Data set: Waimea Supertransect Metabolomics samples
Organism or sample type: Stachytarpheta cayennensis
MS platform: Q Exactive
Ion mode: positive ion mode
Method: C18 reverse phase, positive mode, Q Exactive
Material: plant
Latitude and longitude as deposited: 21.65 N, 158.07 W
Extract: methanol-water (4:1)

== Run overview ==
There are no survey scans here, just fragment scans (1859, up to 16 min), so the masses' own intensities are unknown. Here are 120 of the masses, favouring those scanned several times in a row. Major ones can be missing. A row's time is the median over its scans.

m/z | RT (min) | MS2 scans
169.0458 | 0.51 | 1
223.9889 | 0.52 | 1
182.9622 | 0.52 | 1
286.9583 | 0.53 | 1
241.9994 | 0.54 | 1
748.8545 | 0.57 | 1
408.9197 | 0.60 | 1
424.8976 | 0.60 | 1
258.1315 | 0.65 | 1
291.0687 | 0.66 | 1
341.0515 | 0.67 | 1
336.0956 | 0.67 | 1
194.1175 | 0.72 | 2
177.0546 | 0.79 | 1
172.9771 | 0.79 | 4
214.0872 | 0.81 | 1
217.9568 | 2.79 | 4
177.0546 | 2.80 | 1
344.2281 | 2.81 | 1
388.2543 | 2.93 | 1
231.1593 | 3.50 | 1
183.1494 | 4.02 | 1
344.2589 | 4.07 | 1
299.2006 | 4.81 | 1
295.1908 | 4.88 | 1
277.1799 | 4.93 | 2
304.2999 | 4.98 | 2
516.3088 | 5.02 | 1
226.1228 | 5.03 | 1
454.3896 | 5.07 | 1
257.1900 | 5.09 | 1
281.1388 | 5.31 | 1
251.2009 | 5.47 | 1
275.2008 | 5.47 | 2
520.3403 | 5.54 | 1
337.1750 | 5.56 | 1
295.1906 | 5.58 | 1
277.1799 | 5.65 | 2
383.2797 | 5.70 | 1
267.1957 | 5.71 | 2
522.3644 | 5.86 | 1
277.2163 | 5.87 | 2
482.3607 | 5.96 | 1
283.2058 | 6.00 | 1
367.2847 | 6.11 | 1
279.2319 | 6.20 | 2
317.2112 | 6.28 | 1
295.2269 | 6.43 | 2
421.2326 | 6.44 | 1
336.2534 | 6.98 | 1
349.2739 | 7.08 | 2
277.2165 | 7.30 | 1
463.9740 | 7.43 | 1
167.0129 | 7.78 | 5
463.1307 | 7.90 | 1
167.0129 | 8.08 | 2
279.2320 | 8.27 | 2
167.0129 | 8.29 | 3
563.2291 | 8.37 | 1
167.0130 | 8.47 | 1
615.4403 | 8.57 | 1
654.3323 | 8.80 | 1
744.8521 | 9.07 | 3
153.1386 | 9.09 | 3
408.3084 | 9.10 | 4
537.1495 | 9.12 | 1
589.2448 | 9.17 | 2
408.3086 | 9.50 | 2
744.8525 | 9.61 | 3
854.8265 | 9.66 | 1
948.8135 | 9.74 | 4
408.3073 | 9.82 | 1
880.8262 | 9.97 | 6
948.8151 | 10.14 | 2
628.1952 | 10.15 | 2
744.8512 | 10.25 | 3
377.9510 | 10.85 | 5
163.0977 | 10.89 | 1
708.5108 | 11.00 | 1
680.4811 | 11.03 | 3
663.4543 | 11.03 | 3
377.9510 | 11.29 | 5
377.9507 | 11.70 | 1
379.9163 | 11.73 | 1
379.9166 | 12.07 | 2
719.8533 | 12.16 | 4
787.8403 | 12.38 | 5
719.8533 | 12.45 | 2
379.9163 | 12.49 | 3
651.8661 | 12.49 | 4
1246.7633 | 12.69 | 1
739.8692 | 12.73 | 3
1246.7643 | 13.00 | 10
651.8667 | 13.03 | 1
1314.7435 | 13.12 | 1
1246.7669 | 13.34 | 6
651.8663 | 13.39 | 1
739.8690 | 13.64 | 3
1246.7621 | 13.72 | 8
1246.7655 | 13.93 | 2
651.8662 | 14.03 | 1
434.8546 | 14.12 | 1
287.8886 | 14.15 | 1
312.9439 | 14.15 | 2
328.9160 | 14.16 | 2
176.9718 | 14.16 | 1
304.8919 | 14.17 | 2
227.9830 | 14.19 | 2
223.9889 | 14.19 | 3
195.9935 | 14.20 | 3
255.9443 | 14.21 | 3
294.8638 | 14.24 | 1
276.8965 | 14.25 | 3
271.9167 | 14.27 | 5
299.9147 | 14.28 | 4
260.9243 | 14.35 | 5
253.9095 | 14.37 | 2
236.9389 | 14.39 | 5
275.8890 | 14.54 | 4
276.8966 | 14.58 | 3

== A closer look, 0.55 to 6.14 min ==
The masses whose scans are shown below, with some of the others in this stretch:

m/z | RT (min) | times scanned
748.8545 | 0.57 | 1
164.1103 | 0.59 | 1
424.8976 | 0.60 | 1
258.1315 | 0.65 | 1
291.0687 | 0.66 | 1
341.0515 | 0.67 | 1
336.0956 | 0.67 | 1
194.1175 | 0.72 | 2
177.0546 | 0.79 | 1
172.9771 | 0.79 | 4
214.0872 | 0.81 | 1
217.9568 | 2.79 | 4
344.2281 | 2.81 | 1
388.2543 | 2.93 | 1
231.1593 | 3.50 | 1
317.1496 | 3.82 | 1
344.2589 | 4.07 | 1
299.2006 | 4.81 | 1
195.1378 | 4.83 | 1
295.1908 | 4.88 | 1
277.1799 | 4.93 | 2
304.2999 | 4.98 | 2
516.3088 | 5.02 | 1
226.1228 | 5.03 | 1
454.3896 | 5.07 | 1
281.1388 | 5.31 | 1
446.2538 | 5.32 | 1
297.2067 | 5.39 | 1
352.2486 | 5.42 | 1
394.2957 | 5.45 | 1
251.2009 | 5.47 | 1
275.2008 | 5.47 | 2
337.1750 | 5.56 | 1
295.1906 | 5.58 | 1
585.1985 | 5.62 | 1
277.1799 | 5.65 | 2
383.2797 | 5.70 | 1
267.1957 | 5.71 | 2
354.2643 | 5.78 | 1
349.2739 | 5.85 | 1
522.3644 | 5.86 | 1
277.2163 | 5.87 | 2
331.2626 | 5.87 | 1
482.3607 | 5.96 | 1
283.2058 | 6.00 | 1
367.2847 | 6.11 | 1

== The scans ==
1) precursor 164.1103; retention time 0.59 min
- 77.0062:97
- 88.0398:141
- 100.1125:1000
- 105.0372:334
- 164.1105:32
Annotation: Likely formula C7H17NOS ([M+H]+, ion C7H18NOS+). Estimated probability 0.99. Likely class: Organonitrogen compounds.
Peak assignments:
- m/z 77.0062 C2H5OS+ loss of C5H13N
- m/z 100.1125 C6H14N+ loss of CH4OS
- m/z 105.0372 C4H9OS+ loss of C3H9N
- m/z 164.1105 C7H18NOS+ (precursor)
Candidates for C7H17NOS [M+H]+, with the chance of each:
- 3-methylsulfinyl-N-propylpropan-1-amine, CCCNCCCS(C)=O 0.22
- 3-methylsulfinyl-N-propan-2-ylpropan-1-amine, CC(C)NCCCS(C)=O 0.07
- other 0.71

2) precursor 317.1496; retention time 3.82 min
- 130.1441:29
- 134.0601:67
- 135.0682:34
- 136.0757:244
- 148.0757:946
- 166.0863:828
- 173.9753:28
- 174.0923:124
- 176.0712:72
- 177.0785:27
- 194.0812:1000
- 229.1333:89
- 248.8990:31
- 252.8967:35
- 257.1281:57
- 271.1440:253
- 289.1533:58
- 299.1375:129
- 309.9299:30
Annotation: Ion formula C17H21N2O4+; adduct and structure open. Estimated probability 0.99.
Peak assignments:
- m/z 134.0601 C8H8NO+ loss of C9H13NO3
- m/z 136.0757 C8H10NO+ loss of C9H11NO3
- m/z 148.0757 C9H10NO+ loss of C8H11NO3
- m/z 166.0863 C9H12NO2+ loss of C8H9NO2
- m/z 174.0923 C11H12NO+ loss of C6H9NO3
- m/z 176.0712 C10H10NO2+ loss of C7H11NO2
- m/z 194.0812 C10H12NO3+ loss of C7H9NO
- m/z 229.1333 C14H17N2O+ loss of C3H4O3
- m/z 271.1440 C16H19N2O2+ loss of CH2O2

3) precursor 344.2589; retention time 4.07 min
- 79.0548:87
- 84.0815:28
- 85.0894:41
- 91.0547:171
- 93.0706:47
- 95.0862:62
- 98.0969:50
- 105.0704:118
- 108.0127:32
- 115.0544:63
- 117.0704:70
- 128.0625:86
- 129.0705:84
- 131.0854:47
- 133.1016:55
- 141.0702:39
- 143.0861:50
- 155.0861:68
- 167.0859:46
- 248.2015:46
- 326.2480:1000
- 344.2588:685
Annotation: Likely formula C22H33NO2 ([M+H]+, ion C22H34NO2+). Estimated probability 0.95.
Peak assignments:
- m/z 79.0548 C6H7+
- m/z 91.0547 C7H7+
- m/z 93.0706 C7H9+
- m/z 95.0862 C7H11+
- m/z 98.0969 C6H12N+
- m/z 105.0704 C8H9+
- m/z 115.0544 C9H7+
- m/z 117.0704 C9H9+
- m/z 129.0705 C10H9+
- m/z 131.0854 C10H11+
- m/z 133.1016 C10H13+
- m/z 143.0861 C11H11+
- m/z 155.0861 C12H11+ loss of C10H23NO2
- m/z 167.0859 C13H11+
- m/z 248.2015 C16H26NO+ loss of C6H8O
- m/z 326.2480 C22H32NO+ loss of H2O
- m/z 344.2588 C22H34NO2+ (precursor)
Candidates for C22H33NO2 [M+H]+, with the chance of each:
- CN(C)CCCCCC1=CC2CC(O)C(C(O)c3ccccc3)C2C1 0.19
- other 0.81

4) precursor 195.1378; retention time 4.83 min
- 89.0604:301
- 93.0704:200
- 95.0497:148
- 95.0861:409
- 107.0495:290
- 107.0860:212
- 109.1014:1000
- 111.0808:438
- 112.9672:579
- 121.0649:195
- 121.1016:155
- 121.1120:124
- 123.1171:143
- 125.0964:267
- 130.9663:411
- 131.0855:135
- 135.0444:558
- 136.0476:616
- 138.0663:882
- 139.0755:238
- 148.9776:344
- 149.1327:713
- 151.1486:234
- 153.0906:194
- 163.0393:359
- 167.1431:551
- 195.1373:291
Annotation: Ion formula C12H19O2+; adduct and structure open. Estimated probability 1.00.
Peak assignments:
- m/z 93.0704 C7H9+ loss of C5H10O2
- m/z 95.0497 C6H7O+ loss of C6H12O
- m/z 95.0861 C7H11+ loss of C5H8O2
- m/z 107.0495 C7H7O+ loss of C5H12O
- m/z 107.0860 C8H11+ loss of C4H8O2
- m/z 109.1014 C8H13+ loss of C4H6O2
- m/z 111.0808 C7H11O+ loss of C5H8O
- m/z 121.0649 C8H9O+ loss of C4H10O
- m/z 121.1016 C9H13+ loss of C3H6O2
- m/z 123.1171 C9H15+ loss of C3H4O2
- m/z 125.0964 C8H13O+ loss of C4H6O
- m/z 131.0855 C10H11+
- m/z 139.0755 C8H11O2+ loss of C4H8
- m/z 149.1327 C11H17+ loss of CH2O2
- m/z 151.1486 C11H19+ loss of CO2
- m/z 153.0906 C9H13O2+ loss of C3H6
- m/z 167.1431 C11H19O+ loss of CO
- m/z 195.1373 C12H19O2+ (precursor)

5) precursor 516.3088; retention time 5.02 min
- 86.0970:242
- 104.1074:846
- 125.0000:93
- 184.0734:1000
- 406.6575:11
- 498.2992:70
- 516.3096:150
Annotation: LPC 18:4, C26H46NO7P, [M+H]+; lysophosphatidylcholine by its class-specific fragments.
Peak assignments:
- m/z 86.0970 C5H12N+
- m/z 104.1074 C5H14NO+
- m/z 125.0000 C2H6O4P+
- m/z 184.0734 C5H15NO4P+
- m/z 498.2992 C26H45NO6P+ loss of H2O
- m/z 516.3096 C26H47NO7P+ (precursor)

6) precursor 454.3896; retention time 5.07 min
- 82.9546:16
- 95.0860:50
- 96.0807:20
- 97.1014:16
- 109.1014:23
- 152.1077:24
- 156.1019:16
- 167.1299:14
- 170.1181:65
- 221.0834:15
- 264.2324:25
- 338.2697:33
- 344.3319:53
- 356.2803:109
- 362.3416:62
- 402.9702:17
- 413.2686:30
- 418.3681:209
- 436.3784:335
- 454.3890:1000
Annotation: Ion formula C27H52NO4+; adduct and structure open. Estimated probability 0.99.
Peak assignments:
- m/z 95.0860 C7H11+
- m/z 96.0807 C6H10N+
- m/z 97.1014 C7H13+
- m/z 109.1014 C8H13+
- m/z 152.1077 C9H14NO+
- m/z 156.1019 C8H14NO2+
- m/z 170.1181 C9H16NO2+
- m/z 264.2324 C17H30NO+ loss of C10H22O3
- m/z 338.2697 C20H36NO3+ loss of C7H16O
- m/z 344.3319 C24H42N+
- m/z 356.2803 C20H38NO4+ loss of C7H14
- m/z 362.3416 C24H44NO+ loss of C3H8O3
- m/z 418.3681 C27H48NO2+ loss of 2 H2O
- m/z 436.3784 C27H50NO3+ loss of H2O
- m/z 454.3890 C27H52NO4+ (precursor)

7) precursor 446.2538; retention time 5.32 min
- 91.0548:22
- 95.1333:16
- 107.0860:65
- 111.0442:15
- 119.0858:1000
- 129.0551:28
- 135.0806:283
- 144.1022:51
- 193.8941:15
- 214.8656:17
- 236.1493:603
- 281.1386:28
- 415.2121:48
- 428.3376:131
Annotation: Ion formula C25H36NO6+; adduct and structure open. Estimated probability 1.00.
Peak assignments:
- m/z 107.0860 C8H11+
- m/z 119.0858 C9H11+
- m/z 135.0806 C9H11O+
- m/z 236.1493 C10H22NO5+
- m/z 415.2121 C24H31O6+ loss of CH5N

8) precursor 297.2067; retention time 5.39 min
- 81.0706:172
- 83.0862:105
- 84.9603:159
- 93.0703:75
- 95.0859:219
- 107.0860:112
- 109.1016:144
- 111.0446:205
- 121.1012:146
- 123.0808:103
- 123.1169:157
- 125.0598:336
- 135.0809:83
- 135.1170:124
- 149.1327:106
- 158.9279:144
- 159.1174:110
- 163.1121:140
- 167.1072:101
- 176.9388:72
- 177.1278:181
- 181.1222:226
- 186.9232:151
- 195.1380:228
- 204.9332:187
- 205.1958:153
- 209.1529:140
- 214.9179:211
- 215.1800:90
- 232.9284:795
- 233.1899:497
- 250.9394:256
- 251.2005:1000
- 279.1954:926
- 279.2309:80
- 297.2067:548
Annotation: Ion formula C17H29O4+; adduct and structure open. Estimated probability 0.99.
Peak assignments:
- m/z 81.0706 C6H9+
- m/z 83.0862 C6H11+
- m/z 93.0703 C7H9+
- m/z 95.0859 C7H11+
- m/z 107.0860 C8H11+ loss of C9H18O4
- m/z 109.1016 C8H13+ loss of C9H16O4
- m/z 111.0446 C6H7O2+ loss of C11H22O2
- m/z 121.1012 C9H13+ loss of C8H16O4
- m/z 123.0808 C8H11O+ loss of C9H18O3
- m/z 123.1169 C9H15+ loss of C8H14O4
- m/z 125.0598 C7H9O2+ loss of C10H20O2
- m/z 135.0809 C9H11O+ loss of C8H18O3
- m/z 135.1170 C10H15+ loss of C7H14O4
- m/z 149.1327 C11H17+ loss of C6H12O4
- m/z 159.1174 C12H15+
- m/z 163.1121 C11H15O+ loss of C6H14O3
- m/z 167.1072 C10H15O2+ loss of C7H14O2
- m/z 177.1278 C12H17O+ loss of C5H12O3
- m/z 181.1222 C11H17O2+ loss of C6H12O2
- m/z 195.1380 C12H19O2+ loss of C5H10O2
- m/z 205.1958 C15H25+ loss of C2H4O4
- m/z 215.1800 C16H23+
- m/z 233.1899 C16H25O+ loss of CH2O2 + H2O
- m/z 251.2005 C16H27O2+ loss of CH2O2
- m/z 279.1954 C17H27O3+ loss of H2O
- m/z 297.2067 C17H29O4+ (precursor)

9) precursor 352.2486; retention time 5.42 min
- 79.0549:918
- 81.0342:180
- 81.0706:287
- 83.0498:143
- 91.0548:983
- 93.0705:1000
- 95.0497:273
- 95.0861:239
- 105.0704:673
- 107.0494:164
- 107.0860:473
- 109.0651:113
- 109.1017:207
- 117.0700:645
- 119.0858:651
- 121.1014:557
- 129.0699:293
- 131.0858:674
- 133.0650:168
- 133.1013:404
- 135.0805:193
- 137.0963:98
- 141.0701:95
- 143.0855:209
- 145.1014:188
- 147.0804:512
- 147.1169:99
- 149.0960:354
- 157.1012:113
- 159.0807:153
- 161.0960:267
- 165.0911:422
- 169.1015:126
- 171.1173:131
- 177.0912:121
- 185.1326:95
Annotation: Likely formula C20H30O4 ([M+NH4]+, ion C20H34NO4+). Estimated probability 0.97.
Peak assignments:
- m/z 79.0549 C6H7+
- m/z 81.0342 C5H5O+
- m/z 81.0706 C6H9+
- m/z 83.0498 C5H7O+
- m/z 91.0548 C7H7+
- m/z 93.0705 C7H9+
- m/z 95.0497 C6H7O+
- m/z 95.0861 C7H11+
- m/z 105.0704 C8H9+
- m/z 107.0494 C7H7O+
- m/z 107.0860 C8H11+
- m/z 109.0651 C7H9O+
- m/z 109.1017 C8H13+
- m/z 117.0700 C9H9+
- m/z 119.0858 C9H11+
- m/z 121.1014 C9H13+
- m/z 129.0699 C10H9+
- m/z 131.0858 C10H11+
- m/z 133.0650 C9H9O+
- m/z 133.1013 C10H13+
- m/z 135.0805 C9H11O+
- m/z 137.0963 C9H13O+
- m/z 141.0701 C11H9+
- m/z 143.0855 C11H11+
- m/z 145.1014 C11H13+
- m/z 147.0804 C10H11O+
- m/z 147.1169 C11H15+
- m/z 149.0960 C10H13O+
- m/z 157.1012 C12H13+
- m/z 159.0807 C11H11O+
- m/z 161.0960 C11H13O+ loss of C9H21NO3
- m/z 165.0911 C10H13O2+ loss of C10H21NO2
- m/z 169.1015 C13H13+
- m/z 171.1173 C13H15+
- m/z 177.0912 C11H13O2+ loss of C9H21NO2
- m/z 185.1326 C14H17+

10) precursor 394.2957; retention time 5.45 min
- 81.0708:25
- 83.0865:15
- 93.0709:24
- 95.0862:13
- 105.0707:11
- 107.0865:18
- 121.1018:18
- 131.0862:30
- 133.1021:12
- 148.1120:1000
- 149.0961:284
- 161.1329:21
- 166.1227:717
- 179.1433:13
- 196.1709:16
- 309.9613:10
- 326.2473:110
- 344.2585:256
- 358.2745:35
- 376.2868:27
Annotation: Ion formula C23H40NO4+; adduct and structure open. Estimated probability 0.98.
Peak assignments:
- m/z 148.1120 C10H14N+
- m/z 149.0961 C10H13O+
- m/z 166.1227 C10H16NO+
- m/z 344.2585 C22H34NO2+

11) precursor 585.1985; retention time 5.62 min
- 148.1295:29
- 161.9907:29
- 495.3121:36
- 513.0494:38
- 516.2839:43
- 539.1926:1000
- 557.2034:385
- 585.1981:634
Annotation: Tentative formulas, best first: C30H33O12+ 0.25. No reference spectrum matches.

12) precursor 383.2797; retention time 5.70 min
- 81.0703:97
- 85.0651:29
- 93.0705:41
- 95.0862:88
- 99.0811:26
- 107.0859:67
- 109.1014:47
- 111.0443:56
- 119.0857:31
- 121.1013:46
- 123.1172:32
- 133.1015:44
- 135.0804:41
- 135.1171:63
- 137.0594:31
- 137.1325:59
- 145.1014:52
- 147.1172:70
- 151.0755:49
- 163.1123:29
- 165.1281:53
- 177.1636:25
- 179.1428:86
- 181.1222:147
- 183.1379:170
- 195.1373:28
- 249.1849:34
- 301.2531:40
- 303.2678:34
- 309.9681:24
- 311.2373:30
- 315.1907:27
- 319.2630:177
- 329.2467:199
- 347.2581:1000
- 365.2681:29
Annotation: Ion formula C22H39O5+; adduct and structure open. Estimated probability 1.00.
Peak assignments:
- m/z 81.0703 C6H9+
- m/z 93.0705 C7H9+
- m/z 95.0862 C7H11+
- m/z 107.0859 C8H11+
- m/z 109.1014 C8H13+
- m/z 111.0443 C6H7O2+
- m/z 121.1013 C9H13+
- m/z 133.1015 C10H13+
- m/z 135.0804 C9H11O+
- m/z 135.1171 C10H15+
- m/z 137.1325 C10H17+
- m/z 145.1014 C11H13+
- m/z 147.1172 C11H15+
- m/z 151.0755 C9H11O2+
- m/z 165.1281 C11H17O+
- m/z 179.1428 C12H19O+
- m/z 181.1222 C11H17O2+
- m/z 183.1379 C11H19O2+
- m/z 301.2531 C21H33O+
- m/z 319.2630 C21H35O2+ loss of CH2O2 + H2O
- m/z 347.2581 C22H35O3+ loss of 2 H2O

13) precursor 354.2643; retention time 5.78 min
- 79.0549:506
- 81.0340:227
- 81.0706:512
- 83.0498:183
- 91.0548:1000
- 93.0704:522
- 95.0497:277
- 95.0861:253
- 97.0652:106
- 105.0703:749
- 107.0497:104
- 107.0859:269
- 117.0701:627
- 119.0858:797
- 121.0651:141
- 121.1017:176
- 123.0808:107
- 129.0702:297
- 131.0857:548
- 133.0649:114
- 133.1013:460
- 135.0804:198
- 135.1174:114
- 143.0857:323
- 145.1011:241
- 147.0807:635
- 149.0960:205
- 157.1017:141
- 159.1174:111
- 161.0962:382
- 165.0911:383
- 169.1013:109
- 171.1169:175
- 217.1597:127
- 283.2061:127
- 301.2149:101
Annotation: Ion formula C20H36NO4+; adduct and structure open. Estimated probability 1.00.
Peak assignments:
- m/z 79.0549 C6H7+
- m/z 81.0340 C5H5O+
- m/z 81.0706 C6H9+
- m/z 83.0498 C5H7O+
- m/z 91.0548 C7H7+
- m/z 93.0704 C7H9+
- m/z 95.0497 C6H7O+
- m/z 95.0861 C7H11+
- m/z 97.0652 C6H9O+
- m/z 105.0703 C8H9+
- m/z 107.0497 C7H7O+
- m/z 107.0859 C8H11+
- m/z 117.0701 C9H9+
- m/z 119.0858 C9H11+
- m/z 121.0651 C8H9O+
- m/z 121.1017 C9H13+
- m/z 123.0808 C8H11O+
- m/z 129.0702 C10H9+
- m/z 131.0857 C10H11+
- m/z 133.0649 C9H9O+
- m/z 133.1013 C10H13+
- m/z 135.0804 C9H11O+
- m/z 135.1174 C10H15+
- m/z 143.0857 C11H11+
- m/z 145.1011 C11H13+
- m/z 147.0807 C10H11O+
- m/z 149.0960 C10H13O+
- m/z 157.1017 C12H13+
- m/z 159.1174 C12H15+
- m/z 161.0962 C11H13O+
- m/z 165.0911 C10H13O2+ loss of C10H23NO2
- m/z 169.1013 C13H13+
- m/z 171.1169 C13H15+
- m/z 283.2061 C20H27O+

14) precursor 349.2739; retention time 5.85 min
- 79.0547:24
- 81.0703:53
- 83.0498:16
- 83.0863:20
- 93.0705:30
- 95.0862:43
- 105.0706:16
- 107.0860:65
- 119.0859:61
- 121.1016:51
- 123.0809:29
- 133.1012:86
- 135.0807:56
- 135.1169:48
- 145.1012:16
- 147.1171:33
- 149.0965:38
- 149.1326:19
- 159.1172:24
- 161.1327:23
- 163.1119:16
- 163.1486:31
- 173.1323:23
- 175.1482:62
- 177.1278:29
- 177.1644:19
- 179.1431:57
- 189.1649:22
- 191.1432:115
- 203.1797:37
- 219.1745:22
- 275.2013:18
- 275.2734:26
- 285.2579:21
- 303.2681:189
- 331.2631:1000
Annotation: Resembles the [M+H-H2O]+ spectrum of Prostaglandin A1 (CCCCCC(O)C=CC1C=CC(=O)C1CCCCCCC(=O)O, m/z 319.2268); the precursor differs by +C2H6. That gives C22H37O3+. Treat the relationship as a lead only.
Peak assignments:
- m/z 79.0547 C6H7+
- m/z 81.0703 C6H9+
- m/z 83.0863 C6H11+
- m/z 93.0705 C7H9+
- m/z 95.0862 C7H11+
- m/z 105.0706 C8H9+
- m/z 107.0860 C8H11+
- m/z 119.0859 C9H11+
- m/z 121.1016 C9H13+
- m/z 123.0809 C8H11O+
- m/z 133.1012 C10H13+
- m/z 135.0807 C9H11O+
- m/z 135.1169 C10H15+
- m/z 145.1012 C11H13+
- m/z 147.1171 C11H15+
- m/z 149.1326 C11H17+
- m/z 159.1172 C12H15+ loss of C10H22O3
- m/z 161.1327 C12H17+ loss of C10H20O3
- m/z 163.1119 C11H15O+ loss of C11H22O2
- m/z 163.1486 C12H19+ loss of C10H18O3
- m/z 173.1323 C13H17+ loss of C9H20O3
- m/z 175.1482 C13H19+ loss of C9H18O3
- m/z 177.1278 C12H17O+ loss of C10H20O2
- m/z 177.1644 C13H21+ loss of C9H16O3
- m/z 189.1649 C14H21+ loss of C8H16O3
- m/z 191.1432 C13H19O+ loss of C9H18O2
- m/z 203.1797 C15H23+ loss of C7H14O3
- m/z 219.1745 C15H23O+ loss of C7H14O2
- m/z 285.2579 C21H33+ loss of CH2O2 + H2O
- m/z 303.2681 C21H35O+ loss of CH2O2
- m/z 331.2631 C22H35O2+ loss of H2O

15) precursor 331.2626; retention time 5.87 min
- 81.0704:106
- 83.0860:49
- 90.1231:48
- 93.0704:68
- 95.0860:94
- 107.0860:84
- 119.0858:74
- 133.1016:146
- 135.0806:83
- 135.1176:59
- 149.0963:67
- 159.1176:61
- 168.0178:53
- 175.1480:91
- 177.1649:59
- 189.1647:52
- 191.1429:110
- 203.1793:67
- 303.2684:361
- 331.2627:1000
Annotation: Ion formula C22H35O2+; adduct and structure open. Estimated probability 1.00.
Peak assignments:
- m/z 81.0704 C6H9+
- m/z 83.0860 C6H11+
- m/z 93.0704 C7H9+
- m/z 95.0860 C7H11+
- m/z 107.0860 C8H11+
- m/z 119.0858 C9H11+
- m/z 133.1016 C10H13+ loss of C12H22O2
- m/z 135.0806 C9H11O+ loss of C13H24O
- m/z 135.1176 C10H15+ loss of C12H20O2
- m/z 149.0963 C10H13O+ loss of C12H22O
- m/z 159.1176 C12H15+ loss of C10H20O2
- m/z 175.1480 C13H19+ loss of C9H16O2
- m/z 177.1649 C13H21+ loss of C9H14O2
- m/z 189.1647 C14H21+ loss of C8H14O2
- m/z 191.1429 C13H19O+ loss of C9H16O
- m/z 203.1793 C15H23+ loss of C7H12O2
- m/z 303.2684 C21H35O+ loss of CO
- m/z 331.2627 C22H35O2+ (precursor)

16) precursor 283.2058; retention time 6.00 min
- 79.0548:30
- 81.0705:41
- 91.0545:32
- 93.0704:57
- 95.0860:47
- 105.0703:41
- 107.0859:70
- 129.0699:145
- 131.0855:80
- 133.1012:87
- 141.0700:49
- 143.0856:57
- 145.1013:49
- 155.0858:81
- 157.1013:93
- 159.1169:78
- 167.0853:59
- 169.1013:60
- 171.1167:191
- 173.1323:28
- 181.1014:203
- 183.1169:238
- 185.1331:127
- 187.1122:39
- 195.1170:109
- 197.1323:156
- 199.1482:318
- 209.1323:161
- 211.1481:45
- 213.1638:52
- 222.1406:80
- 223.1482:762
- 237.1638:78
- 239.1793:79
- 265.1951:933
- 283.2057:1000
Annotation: Ion formula C20H27O+; adduct and structure open. Estimated probability 1.00.
Peak assignments:
- m/z 81.0705 C6H9+
- m/z 93.0704 C7H9+ loss of C13H18O
- m/z 95.0860 C7H11+ loss of C13H16O
- m/z 105.0703 C8H9+ loss of C12H18O
- m/z 107.0859 C8H11+ loss of C12H16O
- m/z 129.0699 C10H9+ loss of C10H18O
- m/z 131.0855 C10H11+ loss of C10H16O
- m/z 133.1012 C10H13+ loss of C10H14O
- m/z 141.0700 C11H9+ loss of C9H18O
- m/z 143.0856 C11H11+ loss of C9H16O
- m/z 145.1013 C11H13+ loss of C9H14O
- m/z 155.0858 C12H11+ loss of C8H16O
- m/z 157.1013 C12H13+ loss of C8H14O
- m/z 159.1169 C12H15+ loss of C8H12O
- m/z 167.0853 C13H11+ loss of C7H16O
- m/z 169.1013 C13H13+ loss of C7H14O
- m/z 171.1167 C13H15+ loss of C7H12O
- m/z 181.1014 C14H13+ loss of C6H14O
- m/z 183.1169 C14H15+ loss of C6H12O
- m/z 185.1331 C14H17+ loss of C6H10O
- m/z 187.1122 C13H15O+ loss of C7H12
- m/z 195.1170 C15H15+ loss of C5H12O
- m/z 197.1323 C15H17+ loss of C5H10O
- m/z 199.1482 C15H19+ loss of C5H8O
- m/z 209.1323 C16H17+ loss of C4H10O
- m/z 211.1481 C16H19+ loss of C4H8O
- m/z 213.1638 C16H21+ loss of C4H6O
- m/z 223.1482 C17H19+ loss of C3H8O
- m/z 237.1638 C18H21+ loss of C2H6O
- m/z 239.1793 C18H23+ loss of C2H4O
- m/z 265.1951 C20H25+ loss of H2O
- m/z 283.2057 C20H27O+ (precursor)

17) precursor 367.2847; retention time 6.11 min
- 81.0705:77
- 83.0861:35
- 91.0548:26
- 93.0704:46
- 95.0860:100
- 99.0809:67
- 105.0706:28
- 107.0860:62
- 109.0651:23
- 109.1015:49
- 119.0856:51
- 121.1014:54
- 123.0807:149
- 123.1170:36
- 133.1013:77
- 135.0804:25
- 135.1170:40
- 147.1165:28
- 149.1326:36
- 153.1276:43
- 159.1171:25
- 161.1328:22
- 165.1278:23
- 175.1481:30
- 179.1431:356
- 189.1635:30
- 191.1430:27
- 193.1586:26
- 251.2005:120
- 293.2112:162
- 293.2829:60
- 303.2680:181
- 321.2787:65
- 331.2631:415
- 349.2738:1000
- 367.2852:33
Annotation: Level 3: related to FA 18:2;O, with +C4H6O (+70.0419 Da). Formula C22H38O4, [M+H]+. The link is tentative.
Peak assignments:
- m/z 81.0705 C6H9+
- m/z 83.0861 C6H11+
- m/z 93.0704 C7H9+
- m/z 95.0860 C7H11+
- m/z 99.0809 C6H11O+
- m/z 105.0706 C8H9+
- m/z 107.0860 C8H11+
- m/z 109.1015 C8H13+
- m/z 119.0856 C9H11+
- m/z 121.1014 C9H13+
- m/z 123.1170 C9H15+
- m/z 133.1013 C10H13+
- m/z 135.1170 C10H15+
- m/z 147.1165 C11H15+
- m/z 149.1326 C11H17+
- m/z 153.1276 C10H17O+
- m/z 159.1171 C12H15+
- m/z 161.1328 C12H17+
- m/z 165.1278 C11H17O+
- m/z 175.1481 C13H19+ loss of C9H20O4
- m/z 179.1431 C12H19O+ loss of C10H20O3
- m/z 191.1430 C13H19O+ loss of C9H20O3
- m/z 193.1586 C13H21O+ loss of C9H18O3
- m/z 251.2005 C16H27O2+ loss of C6H12O2
- m/z 293.2112 C18H29O3+ loss of C4H10O
- m/z 303.2680 C21H35O+ loss of CH2O2 + H2O
- m/z 321.2787 C21H37O2+ loss of CH2O2
- m/z 331.2631 C22H35O2+ loss of 2 H2O
- m/z 349.2738 C22H37O3+ loss of H2O
- m/z 367.2852 C22H39O4+ (precursor)

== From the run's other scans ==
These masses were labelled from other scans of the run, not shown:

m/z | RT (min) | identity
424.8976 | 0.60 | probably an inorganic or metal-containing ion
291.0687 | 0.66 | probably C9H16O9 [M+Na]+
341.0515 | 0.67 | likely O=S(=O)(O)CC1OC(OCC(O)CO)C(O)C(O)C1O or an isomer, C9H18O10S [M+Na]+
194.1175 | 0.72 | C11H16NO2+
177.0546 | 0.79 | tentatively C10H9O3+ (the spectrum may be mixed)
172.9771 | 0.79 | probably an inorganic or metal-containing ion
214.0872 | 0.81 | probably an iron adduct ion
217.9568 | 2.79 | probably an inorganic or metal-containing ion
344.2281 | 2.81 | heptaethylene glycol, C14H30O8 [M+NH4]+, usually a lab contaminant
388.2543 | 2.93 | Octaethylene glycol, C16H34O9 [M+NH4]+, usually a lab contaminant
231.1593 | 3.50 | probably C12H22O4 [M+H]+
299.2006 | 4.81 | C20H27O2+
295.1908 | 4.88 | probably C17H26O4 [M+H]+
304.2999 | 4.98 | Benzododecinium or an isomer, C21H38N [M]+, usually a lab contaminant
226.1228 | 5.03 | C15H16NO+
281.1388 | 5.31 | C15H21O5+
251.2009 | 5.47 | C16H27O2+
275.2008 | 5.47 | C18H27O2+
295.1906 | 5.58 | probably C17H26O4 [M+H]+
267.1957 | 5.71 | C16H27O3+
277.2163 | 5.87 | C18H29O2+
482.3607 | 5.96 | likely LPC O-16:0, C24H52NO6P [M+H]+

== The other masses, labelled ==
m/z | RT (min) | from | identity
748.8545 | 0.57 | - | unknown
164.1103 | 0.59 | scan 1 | probably C7H17NOS [M+H]+
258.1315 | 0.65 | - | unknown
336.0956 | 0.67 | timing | probably [M+NH4]+ of the molecule that gives 341.0515 (likely O=S(=O)(O)CC1OC(OCC(O)CO)C(O)C(O)C1O or an isomer)
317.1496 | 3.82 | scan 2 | C17H21N2O4+
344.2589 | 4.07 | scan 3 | probably C22H33NO2 [M+H]+
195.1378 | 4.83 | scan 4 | C12H19O2+
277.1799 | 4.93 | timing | probably [M+H-H2O]+ of the molecule that gives 295.1908 (C17H26O4)
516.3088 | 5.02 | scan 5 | LPC 18:4, C26H46NO7P [M+H]+
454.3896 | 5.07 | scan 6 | C27H52NO4+
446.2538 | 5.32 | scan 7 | C25H36NO6+
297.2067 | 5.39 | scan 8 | C17H29O4+
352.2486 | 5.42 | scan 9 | probably C20H30O4 [M+NH4]+
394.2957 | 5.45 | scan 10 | C23H40NO4+
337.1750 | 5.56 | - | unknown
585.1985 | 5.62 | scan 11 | unknown
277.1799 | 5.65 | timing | probably [M+H-H2O]+ of the molecule that gives 295.1906 (C17H26O4)
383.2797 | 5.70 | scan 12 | C22H39O5+
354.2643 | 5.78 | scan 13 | C20H36NO4+
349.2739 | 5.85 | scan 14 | C22H37O3+
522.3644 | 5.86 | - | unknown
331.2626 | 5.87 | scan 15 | C22H35O2+
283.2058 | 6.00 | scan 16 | C20H27O+
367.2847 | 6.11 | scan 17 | probably C22H38O4 [M+H]+

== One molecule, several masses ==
- At 0.67 min, 2 masses probably come from one molecule, likely O=S(=O)(O)CC1OC(OCC(O)CO)C(O)C(O)C1O or an isomer (C9H18O10S): 341.0515 [M+Na]+ and 336.0956 [M+NH4]+.
- At 4.88 min, 2 masses probably come from one molecule, C17H26O4: 295.1908 [M+H]+ and 277.1799 [M+H-H2O]+.
- At 5.58 min, 2 masses probably come from one molecule, C17H26O4: 295.1906 [M+H]+ and 277.1799 [M+H-H2O]+.